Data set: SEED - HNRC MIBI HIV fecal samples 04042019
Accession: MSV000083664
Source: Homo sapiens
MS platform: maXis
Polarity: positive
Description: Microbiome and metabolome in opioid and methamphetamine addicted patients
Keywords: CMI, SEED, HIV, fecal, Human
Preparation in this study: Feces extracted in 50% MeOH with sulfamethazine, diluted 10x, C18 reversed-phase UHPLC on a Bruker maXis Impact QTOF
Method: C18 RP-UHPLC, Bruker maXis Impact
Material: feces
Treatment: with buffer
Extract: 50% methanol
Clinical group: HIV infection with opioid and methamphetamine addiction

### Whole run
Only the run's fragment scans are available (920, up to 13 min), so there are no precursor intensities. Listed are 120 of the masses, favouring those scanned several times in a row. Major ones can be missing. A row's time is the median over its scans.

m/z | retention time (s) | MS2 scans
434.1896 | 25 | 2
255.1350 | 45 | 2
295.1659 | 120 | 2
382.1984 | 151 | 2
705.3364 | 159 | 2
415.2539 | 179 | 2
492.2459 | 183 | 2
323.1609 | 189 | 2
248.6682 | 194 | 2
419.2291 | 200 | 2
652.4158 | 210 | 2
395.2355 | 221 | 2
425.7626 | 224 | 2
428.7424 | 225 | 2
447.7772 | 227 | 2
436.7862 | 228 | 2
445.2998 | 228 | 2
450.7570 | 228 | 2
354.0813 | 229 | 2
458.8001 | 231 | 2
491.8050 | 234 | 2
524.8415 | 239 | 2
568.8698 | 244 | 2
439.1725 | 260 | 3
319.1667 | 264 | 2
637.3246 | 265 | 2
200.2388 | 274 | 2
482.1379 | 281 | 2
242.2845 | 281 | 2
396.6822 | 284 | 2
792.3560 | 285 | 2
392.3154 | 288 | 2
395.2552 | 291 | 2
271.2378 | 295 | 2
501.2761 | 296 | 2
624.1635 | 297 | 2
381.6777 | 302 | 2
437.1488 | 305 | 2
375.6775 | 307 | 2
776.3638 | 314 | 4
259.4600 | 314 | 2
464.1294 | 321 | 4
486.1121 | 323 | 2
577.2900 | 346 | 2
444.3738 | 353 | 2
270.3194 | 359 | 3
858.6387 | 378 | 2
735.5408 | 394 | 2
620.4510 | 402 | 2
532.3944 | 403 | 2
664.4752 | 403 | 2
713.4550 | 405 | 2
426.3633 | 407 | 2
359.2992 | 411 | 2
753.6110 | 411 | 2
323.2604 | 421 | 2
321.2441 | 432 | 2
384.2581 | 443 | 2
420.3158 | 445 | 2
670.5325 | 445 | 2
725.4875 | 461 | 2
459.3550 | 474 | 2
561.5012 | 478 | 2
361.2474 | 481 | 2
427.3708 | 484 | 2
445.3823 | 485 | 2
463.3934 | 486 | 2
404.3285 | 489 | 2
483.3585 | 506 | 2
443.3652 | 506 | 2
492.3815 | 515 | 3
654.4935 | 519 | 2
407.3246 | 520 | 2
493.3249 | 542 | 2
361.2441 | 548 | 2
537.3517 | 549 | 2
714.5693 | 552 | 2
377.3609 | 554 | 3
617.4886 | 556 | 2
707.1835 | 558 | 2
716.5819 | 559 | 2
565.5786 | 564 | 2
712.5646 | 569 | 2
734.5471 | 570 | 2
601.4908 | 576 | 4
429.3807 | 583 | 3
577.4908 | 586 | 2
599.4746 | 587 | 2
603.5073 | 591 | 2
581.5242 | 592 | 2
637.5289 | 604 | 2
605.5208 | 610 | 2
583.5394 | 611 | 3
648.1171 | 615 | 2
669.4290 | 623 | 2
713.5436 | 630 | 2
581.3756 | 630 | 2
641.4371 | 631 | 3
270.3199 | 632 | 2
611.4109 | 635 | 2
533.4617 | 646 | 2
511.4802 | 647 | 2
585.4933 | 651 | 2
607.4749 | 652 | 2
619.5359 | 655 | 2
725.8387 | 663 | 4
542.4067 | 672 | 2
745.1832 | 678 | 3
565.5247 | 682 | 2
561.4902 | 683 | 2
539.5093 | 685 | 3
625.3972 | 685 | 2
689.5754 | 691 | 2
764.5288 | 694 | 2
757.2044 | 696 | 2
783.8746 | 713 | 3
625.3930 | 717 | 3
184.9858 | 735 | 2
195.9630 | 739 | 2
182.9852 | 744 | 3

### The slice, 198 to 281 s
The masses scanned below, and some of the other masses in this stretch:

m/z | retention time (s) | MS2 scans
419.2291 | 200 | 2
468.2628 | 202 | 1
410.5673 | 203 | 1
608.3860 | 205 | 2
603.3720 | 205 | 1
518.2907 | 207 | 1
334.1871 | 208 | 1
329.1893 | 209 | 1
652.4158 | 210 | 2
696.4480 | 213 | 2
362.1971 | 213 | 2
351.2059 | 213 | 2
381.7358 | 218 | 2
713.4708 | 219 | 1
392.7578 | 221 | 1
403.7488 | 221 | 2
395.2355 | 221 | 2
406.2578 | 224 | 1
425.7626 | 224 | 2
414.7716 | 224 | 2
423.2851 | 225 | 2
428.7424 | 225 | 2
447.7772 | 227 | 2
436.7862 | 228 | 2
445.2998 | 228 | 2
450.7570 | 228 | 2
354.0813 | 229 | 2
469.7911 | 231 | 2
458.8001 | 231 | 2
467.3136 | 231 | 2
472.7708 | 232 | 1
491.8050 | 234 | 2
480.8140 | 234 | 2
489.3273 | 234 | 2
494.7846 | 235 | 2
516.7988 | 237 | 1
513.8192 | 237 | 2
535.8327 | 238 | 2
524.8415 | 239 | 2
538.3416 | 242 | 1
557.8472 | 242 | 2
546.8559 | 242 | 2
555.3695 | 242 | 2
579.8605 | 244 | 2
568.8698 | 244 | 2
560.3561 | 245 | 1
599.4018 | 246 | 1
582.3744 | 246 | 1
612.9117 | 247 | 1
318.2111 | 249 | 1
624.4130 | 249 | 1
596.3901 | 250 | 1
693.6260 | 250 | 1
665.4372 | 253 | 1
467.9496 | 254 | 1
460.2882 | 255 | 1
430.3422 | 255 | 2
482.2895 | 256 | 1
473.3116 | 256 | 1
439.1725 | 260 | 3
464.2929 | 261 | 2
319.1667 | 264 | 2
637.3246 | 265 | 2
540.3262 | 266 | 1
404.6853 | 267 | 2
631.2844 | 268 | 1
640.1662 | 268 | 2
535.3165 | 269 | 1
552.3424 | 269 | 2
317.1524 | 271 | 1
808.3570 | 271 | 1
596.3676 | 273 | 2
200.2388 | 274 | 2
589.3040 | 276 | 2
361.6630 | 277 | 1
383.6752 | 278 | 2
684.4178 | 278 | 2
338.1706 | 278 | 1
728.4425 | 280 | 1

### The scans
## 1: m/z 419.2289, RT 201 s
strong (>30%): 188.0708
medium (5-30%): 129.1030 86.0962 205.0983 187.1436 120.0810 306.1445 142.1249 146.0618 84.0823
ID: Tentatively CCC(C)C(N)C(=O)NC(C(=O)NC(Cc1c[nH]c2ccccc12)C(=O)O)C(C)O or a related isomer (C21H30N4O5, [M+H]+). Confidence 0.52. Likely class: Polypeptides.
Peak formulas, by exact mass: 306.1445 C15H20N3O4+ | 205.0983 C11H13N2O2+ | 188.0708 C11H10NO2+ | 187.1436 C9H19N2O2+ | 146.0618 C9H8NO+ | 129.1030 C6H13N2O+ | 120.0810 C8H10N+ | 86.0962 C5H12N+ | 84.0823 C5H10N+
Candidates for C21H30N4O5 [M+H]+, with the chance of each: CCC(C)C(N)C(=O)NC(C(=O)NC(Cc1c[nH]c2ccccc12)C(=O)O)C(C)O, p=34% | CCC(C)C(NC(=O)C(N)C(C)O)C(=O)NC(Cc1c[nH]c2ccccc12)C(=O)O, p=3% | none of these, p=63%

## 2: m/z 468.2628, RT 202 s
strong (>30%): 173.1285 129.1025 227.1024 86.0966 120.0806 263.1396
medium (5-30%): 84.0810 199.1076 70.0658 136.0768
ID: Small ions: 136.0768 C8H10NO+, 86.0966 C5H12N+, 84.0810 C5H10N+, 70.0658 C4H8N+. Commonly read as 136.0768 (tyrosine immonium), 86.0966 (leucine or isoleucine immonium), 84.0810 (lysine or pipecolate immonium), though other structures fit. No formula scored well. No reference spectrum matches.

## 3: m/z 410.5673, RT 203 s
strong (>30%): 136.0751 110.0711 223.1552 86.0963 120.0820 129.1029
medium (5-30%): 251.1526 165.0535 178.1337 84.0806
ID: Small ions: 120.0820 C8H10N+, 86.0963 C5H12N+, 84.0806 C5H10N+. Commonly read as 120.0820 (phenylalanine immonium), 86.0963 (leucine or isoleucine immonium), 84.0806 (lysine or pipecolate immonium), though other structures fit. No formula scored well. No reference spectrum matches.

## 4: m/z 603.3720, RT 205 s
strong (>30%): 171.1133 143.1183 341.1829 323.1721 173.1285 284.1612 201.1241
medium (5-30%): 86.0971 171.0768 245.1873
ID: Ion C27H51N6O9+, likely [M+H]+ of C27H50N6O9; structure open. Confidence 0.98. Likely class: Carboxylic acids and derivatives.
Peak formulas, by exact mass: 284.1612 C13H22N3O4+ | 245.1873 C12H25N2O3+ | 201.1241 C9H17N2O3+ | 173.1285 C8H17N2O2+ | 171.1133 C8H15N2O2+ | 171.0768 C7H11N2O3+ | 143.1183 C7H15N2O+ | 86.0971 C5H12N+

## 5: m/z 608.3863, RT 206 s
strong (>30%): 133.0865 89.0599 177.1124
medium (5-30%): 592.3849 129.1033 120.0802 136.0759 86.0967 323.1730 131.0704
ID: Likely HO-PEG13-OH, OCCOCCOCCOCCOCCOCCOCCOCCOCCOCCOCCOCCOCCO (C26H54O14, [M+NH4]+). Confidence 0.89. Likely class: Organooxygen compounds.
Peak formulas, by exact mass: 177.1124 C8H17O4+ (piece *CCOCCOCCOCCO) | 133.0865 C6H13O3+ (piece *CCOCCOCCO) | 131.0704 C6H11O3+ | 89.0599 C4H9O2+ (piece *CCOCCO)
Candidates for C26H54O14 [M+NH4]+, with the chance of each: HO-PEG13-OH, OCCOCCOCCOCCOCCOCCOCCOCCOCCOCCOCCOCCOCCO, p=89% | none of these, p=11%

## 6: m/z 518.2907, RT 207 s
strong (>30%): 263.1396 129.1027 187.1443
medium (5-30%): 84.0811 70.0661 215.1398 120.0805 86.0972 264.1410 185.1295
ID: Small ions: 86.0972 C5H12N+, 84.0811 C5H10N+, 70.0661 C4H8N+. Commonly read as 86.0972 (leucine or isoleucine immonium), 84.0811 (lysine or pipecolate immonium), 70.0661 (proline immonium), though other structures fit. No formula scored well. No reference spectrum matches.

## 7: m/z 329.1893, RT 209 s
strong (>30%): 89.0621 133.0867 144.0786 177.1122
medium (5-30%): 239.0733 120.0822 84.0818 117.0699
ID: Small ions: 120.0822 C8H10N+, 117.0699 C9H9+, 84.0818 C5H10N+. Commonly read as 120.0822 (phenylalanine immonium), 84.0818 (lysine or pipecolate immonium), though other structures fit. No formula scored well. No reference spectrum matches.

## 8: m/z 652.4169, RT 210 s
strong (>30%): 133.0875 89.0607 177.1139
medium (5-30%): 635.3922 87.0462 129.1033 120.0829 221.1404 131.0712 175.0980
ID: The ion is C28H62NO15+. Confidence 0.98. Likely class: Organooxygen compounds. This scan alone may not settle the call.
Peak formulas, by exact mass: 221.1404 C10H21O5+ | 177.1139 C8H17O4+ | 175.0980 C8H15O4+ | 133.0875 C6H13O3+ | 131.0712 C6H11O3+ | 89.0607 C4H9O2+

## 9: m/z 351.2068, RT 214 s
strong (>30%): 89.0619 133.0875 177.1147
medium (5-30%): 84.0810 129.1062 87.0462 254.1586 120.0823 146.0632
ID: Small ions: 120.0823 C8H10N+, 84.0810 C5H10N+. Commonly read as 84.0810 (lysine or pipecolate immonium), though other structures fit. No formula scored well. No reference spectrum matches.

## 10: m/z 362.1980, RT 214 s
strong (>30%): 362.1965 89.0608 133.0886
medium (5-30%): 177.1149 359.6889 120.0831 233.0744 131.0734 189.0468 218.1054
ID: Small ions: 89.0608 C4H9O2+. Commonly read as 89.0608 (polyethylene glycol unit), though other structures fit. No formula scored well. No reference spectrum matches.

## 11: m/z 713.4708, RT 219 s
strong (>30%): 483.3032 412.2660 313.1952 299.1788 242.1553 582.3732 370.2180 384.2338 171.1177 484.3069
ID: Small ions: 171.1177 C13H15+. No formula scored well. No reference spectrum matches.

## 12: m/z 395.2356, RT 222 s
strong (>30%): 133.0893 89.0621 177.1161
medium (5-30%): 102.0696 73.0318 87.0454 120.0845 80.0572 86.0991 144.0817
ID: Small ions: 144.0817 C10H10N+, 87.0454 C4H7O2+. No formula scored well. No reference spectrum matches.

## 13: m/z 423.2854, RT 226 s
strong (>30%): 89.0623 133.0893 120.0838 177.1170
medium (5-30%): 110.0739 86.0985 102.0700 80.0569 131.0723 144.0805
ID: No formula scored well. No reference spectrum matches.

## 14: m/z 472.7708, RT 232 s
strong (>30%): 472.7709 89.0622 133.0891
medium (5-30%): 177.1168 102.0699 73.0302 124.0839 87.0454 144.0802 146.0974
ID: Small ions: 146.0974 C10H12N+, 87.0454 C4H7O2+. No formula scored well. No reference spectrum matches.

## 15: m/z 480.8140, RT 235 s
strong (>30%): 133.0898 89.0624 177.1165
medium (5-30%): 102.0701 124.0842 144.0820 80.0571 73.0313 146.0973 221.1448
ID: Small ions: 146.0973 C10H12N+, 144.0820 C10H10N+. No formula scored well. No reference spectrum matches.

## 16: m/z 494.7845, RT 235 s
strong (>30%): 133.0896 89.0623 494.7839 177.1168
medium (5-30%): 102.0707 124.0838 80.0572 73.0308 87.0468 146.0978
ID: Small ions: 146.0978 C10H12N+. No formula scored well. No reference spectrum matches.

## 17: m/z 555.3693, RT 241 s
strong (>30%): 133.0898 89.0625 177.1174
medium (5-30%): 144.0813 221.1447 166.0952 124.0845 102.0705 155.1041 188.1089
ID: Small ions: 144.0813 C10H10N+. No formula scored well. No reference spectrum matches.

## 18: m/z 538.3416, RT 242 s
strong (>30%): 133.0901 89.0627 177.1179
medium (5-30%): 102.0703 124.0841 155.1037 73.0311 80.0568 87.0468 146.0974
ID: Tentative composition C29H48NO8+. This scan alone may not settle the call. Some main peaks are unassigned, so the spectrum may be mixed.

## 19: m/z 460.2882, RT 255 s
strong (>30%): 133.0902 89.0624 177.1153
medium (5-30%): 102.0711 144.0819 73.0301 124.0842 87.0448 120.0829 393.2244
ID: Small ions: 144.0819 C10H10N+, 87.0448 C4H7O2+. No formula scored well. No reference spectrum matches.

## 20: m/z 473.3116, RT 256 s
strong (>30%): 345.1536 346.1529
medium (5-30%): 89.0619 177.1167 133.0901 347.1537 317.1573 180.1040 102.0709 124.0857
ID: Tentative composition C25H45O8+. Confidence 0.72.
Peak formulas, by exact mass: 345.1536 C16H25O8+

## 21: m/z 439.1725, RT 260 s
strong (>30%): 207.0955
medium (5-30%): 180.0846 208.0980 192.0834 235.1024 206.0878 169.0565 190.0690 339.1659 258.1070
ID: Tentative composition C25H23N6S+. Confidence 0.51.
Peak formulas, by exact mass: 258.1070 C14H16N3S+ | 235.1024 C11H15N4S+ | 207.0955 C11H15N2S+ | 192.0834 C11H14NS+ | 190.0690 C11H12NS+ | 180.0846 C10H14NS+

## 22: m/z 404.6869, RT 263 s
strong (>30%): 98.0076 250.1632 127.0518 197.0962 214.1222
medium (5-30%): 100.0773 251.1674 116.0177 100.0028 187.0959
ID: Small ions: 100.0773 C5H10NO+, 100.0028 C3H2NO3+. No formula scored well. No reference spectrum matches.

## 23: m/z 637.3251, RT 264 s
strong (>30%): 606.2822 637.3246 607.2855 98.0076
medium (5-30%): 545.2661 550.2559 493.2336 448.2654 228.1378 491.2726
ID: Neutral losses: CH5N to 606.2822. No formula scored well. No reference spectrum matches.

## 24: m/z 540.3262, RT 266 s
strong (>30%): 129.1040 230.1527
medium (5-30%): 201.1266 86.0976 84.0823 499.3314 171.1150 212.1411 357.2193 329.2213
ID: Small ions: 86.0976 C5H12N+, 84.0823 C5H10N+. Commonly read as 86.0976 (leucine or isoleucine immonium), 84.0823 (lysine or pipecolate immonium), though other structures fit. No formula scored well. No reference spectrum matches.

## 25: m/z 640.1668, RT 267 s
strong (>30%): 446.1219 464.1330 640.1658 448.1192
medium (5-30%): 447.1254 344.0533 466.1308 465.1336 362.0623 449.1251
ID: Neutral losses: C6H8O6 to 464.1330. Formula candidates: C31H30NO14+, score 0.66. Under C31H30NO14+: fragments: 466.1308 C28H20NO6+, 464.1330 C25H22NO8+, 448.1192 C28H18NO5+. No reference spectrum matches.

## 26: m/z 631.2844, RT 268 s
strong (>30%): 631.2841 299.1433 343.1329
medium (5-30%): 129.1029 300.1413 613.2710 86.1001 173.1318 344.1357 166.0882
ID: Formula candidates: C35H41FN4O4P+, score 0.50. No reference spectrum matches.

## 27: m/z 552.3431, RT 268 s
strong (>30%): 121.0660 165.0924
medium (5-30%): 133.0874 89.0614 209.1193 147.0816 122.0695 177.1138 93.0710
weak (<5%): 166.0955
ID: Likely OCCOCCOCCOCCOCCOCCOCCOCCOCCOCCOc1ccccc1 (C26H46O11, [M+NH4]+). Confidence 0.73. Likely class: Phenol ethers.
Peak formulas, by exact mass: 209.1193 C12H17O3+ (piece *CCOCCOCCOc1ccccc1) | 177.1138 C8H17O4+ (piece *CCOCCOCCOCCO) | 165.0924 C10H13O2+ (piece *CCOCCOc1ccccc1) | 147.0816 C10H11O+ | 133.0874 C6H13O3+ (piece *CCOCCOCCO) | 121.0660 C8H9O+ (piece *CCOc1ccccc1) | 93.0710 C7H9+
Candidates for C26H46O11 [M+NH4]+, with the chance of each: OCCOCCOCCOCCOCCOCCOCCOCCOCCOCCOc1ccccc1, p=73% | none of these, p=27%

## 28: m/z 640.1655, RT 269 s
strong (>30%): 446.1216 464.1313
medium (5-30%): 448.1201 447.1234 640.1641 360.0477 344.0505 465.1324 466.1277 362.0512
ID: Neutral losses: C6H8O6 to 464.1313. Formula candidates: C31H30NO14+, score 0.68. Under C31H30NO14+: fragment formulas: 466.1277 C28H20NO6+, 448.1201 C28H18NO5+, 362.0512 C16H12NO9+. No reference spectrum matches.

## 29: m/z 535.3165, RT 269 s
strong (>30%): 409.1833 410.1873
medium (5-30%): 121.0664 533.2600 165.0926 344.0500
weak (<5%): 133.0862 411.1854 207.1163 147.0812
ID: Appears at about the same time as scan 27, and together they fit one molecule, C26H46O11, as [M+NH4]+ there and [M+H]+ here. The ion is then C26H47O11+.

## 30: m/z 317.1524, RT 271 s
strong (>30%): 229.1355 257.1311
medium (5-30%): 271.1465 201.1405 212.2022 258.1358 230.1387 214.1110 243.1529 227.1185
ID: Ion C17H21N2O4+, likely [M+H]+ of C17H20N2O4; structure open. Confidence 0.96.
Peak formulas, by exact mass: 271.1465 C16H19N2O2+ (loss of CH2O2) | 257.1311 C15H17N2O2+ (loss of C2H4O2) | 229.1355 C14H17N2O+ (loss of C3H4O3) | 227.1185 C14H15N2O+ (loss of C3H6O3) | 201.1405 C13H17N2+

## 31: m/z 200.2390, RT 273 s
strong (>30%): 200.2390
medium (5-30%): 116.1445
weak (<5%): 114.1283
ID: The ion is C13H30N+. Confidence 1.00. Likely class: Organonitrogen compounds.
Peak formulas, by exact mass: 200.2390 precursor | 116.1445 C7H18N+ (loss of C6H12) | 114.1283 C7H16N+ (loss of C6H14)

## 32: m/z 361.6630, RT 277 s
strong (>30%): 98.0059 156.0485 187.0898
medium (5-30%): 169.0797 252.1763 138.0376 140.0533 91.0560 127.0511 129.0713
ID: Small ions: 129.0713 C10H9+. No formula scored well. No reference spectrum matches.

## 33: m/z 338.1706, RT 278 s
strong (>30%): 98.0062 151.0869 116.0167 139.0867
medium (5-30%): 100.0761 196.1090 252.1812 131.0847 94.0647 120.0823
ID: Small ions: 120.0823 C8H10N+. No formula scored well. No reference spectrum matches.

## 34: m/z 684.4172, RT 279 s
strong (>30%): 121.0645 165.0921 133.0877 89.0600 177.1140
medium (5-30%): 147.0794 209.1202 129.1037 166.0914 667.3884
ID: The ion is C32H62NO14+. Confidence 0.99. Likely class: Phenol ethers.
Peak formulas, by exact mass: 667.3884 C32H59O14+ (loss of NH3) | 177.1140 C8H17O4+ | 165.0921 C10H13O2+ | 121.0645 C8H9O+ | 89.0600 C4H9O2+

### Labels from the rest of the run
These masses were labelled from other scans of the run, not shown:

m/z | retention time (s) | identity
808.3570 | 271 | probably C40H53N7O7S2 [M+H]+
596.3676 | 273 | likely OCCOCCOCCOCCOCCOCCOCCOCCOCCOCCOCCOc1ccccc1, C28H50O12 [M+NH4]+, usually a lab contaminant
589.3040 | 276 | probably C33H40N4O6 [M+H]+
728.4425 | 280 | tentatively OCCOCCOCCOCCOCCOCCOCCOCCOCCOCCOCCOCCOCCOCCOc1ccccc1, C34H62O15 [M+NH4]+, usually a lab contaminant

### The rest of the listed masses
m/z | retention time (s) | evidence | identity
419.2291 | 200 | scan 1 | tentatively CCC(C)C(N)C(=O)NC(C(=O)NC(Cc1c[nH]c2ccccc12)C(=O)O)C(C)O or an isomer, C21H30N4O5 [M+H]+
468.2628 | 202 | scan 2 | unlabelled
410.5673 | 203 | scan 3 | unlabelled
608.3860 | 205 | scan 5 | likely HO-PEG13-OH, C26H54O14 [M+NH4]+, usually a lab contaminant
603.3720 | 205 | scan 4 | probably C27H50N6O9 [M+H]+
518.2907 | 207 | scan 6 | unlabelled
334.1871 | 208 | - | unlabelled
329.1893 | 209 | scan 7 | unlabelled
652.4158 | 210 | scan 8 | probably C28H62NO15+
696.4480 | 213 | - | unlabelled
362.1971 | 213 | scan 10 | unlabelled
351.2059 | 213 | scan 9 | unlabelled
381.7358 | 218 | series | likely a PEG-type polymer or detergent, in a series 44.026 Da apart in neutral mass
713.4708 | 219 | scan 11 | unlabelled
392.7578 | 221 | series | likely a PEG-type polymer or detergent, in a series 44.026 Da apart in neutral mass
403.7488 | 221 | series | likely a PEG-type polymer or detergent, in a series 44.026 Da apart in neutral mass
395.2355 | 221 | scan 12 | unlabelled
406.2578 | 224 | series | likely a PEG-type polymer or detergent, in a series 44.026 Da apart in neutral mass
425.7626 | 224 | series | likely a PEG-type polymer or detergent, in a series 44.026 Da apart in neutral mass
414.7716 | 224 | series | likely a PEG-type polymer or detergent, in a series 44.026 Da apart in neutral mass
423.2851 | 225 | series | likely a PEG-type polymer or detergent, in a series 44.026 Da apart in neutral mass
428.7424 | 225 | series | likely a PEG-type polymer or detergent, in a series 44.026 Da apart in neutral mass
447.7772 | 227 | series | likely a PEG-type polymer or detergent, in a series 44.026 Da apart in neutral mass
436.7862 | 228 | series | likely a PEG-type polymer or detergent, in a series 44.026 Da apart in neutral mass
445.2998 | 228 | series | likely a PEG-type polymer or detergent, in a series 44.026 Da apart in neutral mass
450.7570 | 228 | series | likely a PEG-type polymer or detergent, in a series 44.026 Da apart in neutral mass
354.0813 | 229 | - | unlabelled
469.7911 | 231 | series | likely a PEG-type polymer or detergent, in a series 44.026 Da apart in neutral mass
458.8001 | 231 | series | likely a PEG-type polymer or detergent, in a series 44.026 Da apart in neutral mass
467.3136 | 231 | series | likely a PEG-type polymer or detergent, in a series 44.026 Da apart in neutral mass
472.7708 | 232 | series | likely a PEG-type polymer or detergent, in a series 44.026 Da apart in neutral mass
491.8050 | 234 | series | likely a PEG-type polymer or detergent, in a series 44.026 Da apart in neutral mass
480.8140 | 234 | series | likely a PEG-type polymer or detergent, in a series 44.026 Da apart in neutral mass
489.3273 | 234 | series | likely a PEG-type polymer or detergent, in a series 44.026 Da apart in neutral mass
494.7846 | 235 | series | likely a PEG-type polymer or detergent, in a series 44.026 Da apart in neutral mass
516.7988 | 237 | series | likely a PEG-type polymer or detergent, in a series 44.026 Da apart in neutral mass
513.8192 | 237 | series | likely a PEG-type polymer or detergent, in a series 44.026 Da apart in neutral mass
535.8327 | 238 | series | likely a PEG-type polymer or detergent, in a series 44.026 Da apart in neutral mass
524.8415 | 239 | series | likely a PEG-type polymer or detergent, in a series 44.026 Da apart in neutral mass
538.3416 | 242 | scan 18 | tentatively C29H48NO8+ (the spectrum may be mixed), in a PEG-type series, so probably a contaminant
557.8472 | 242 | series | likely a PEG-type polymer or detergent, in a series 44.026 Da apart in neutral mass
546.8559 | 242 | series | likely a PEG-type polymer or detergent, in a series 44.026 Da apart in neutral mass
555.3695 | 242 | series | likely a PEG-type polymer or detergent, in a series 44.026 Da apart in neutral mass
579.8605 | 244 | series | likely a PEG-type polymer or detergent, in a series 44.026 Da apart in neutral mass
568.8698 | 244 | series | likely a PEG-type polymer or detergent, in a series 44.026 Da apart in neutral mass
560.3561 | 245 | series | likely a PEG-type polymer or detergent, in a series 44.026 Da apart in neutral mass
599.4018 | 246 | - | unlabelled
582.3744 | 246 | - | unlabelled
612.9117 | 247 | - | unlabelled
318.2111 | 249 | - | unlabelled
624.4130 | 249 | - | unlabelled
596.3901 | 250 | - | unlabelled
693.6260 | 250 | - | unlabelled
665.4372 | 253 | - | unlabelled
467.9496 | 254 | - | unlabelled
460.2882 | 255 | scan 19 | unlabelled
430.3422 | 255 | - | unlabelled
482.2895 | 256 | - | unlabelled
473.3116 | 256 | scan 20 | tentatively C25H45O8+
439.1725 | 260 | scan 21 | tentatively C25H23N6S+
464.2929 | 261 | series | likely a PEG-type polymer or detergent, in a series 44.026 Da apart in neutral mass
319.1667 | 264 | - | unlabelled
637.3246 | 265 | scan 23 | unlabelled
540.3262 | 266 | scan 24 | unlabelled
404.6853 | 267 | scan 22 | unlabelled
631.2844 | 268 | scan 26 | unlabelled
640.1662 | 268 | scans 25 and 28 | unlabelled
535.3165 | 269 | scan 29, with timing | probably [M+H]+ of the molecule that gives 552.3424 (likely OCCOCCOCCOCCOCCOCCOCCOCCOCCOCCOc1ccccc1), usually a lab contaminant
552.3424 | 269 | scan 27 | likely OCCOCCOCCOCCOCCOCCOCCOCCOCCOCCOc1ccccc1, C26H46O11 [M+NH4]+, usually a lab contaminant
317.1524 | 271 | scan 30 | probably C17H20N2O4 [M+H]+
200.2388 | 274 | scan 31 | C13H30N+
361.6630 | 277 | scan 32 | unlabelled
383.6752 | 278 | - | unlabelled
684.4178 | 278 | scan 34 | C32H62NO14+, in a PEG-type series, so probably a contaminant
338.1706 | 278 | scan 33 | unlabelled

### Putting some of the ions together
- At 269 s, 2 masses probably come from one molecule, likely OCCOCCOCCOCCOCCOCCOCCOCCOCCOCCOc1ccccc1 (C26H46O11), usually a lab contaminant: 552.3424 [M+NH4]+ and 535.3165 [M+H]+.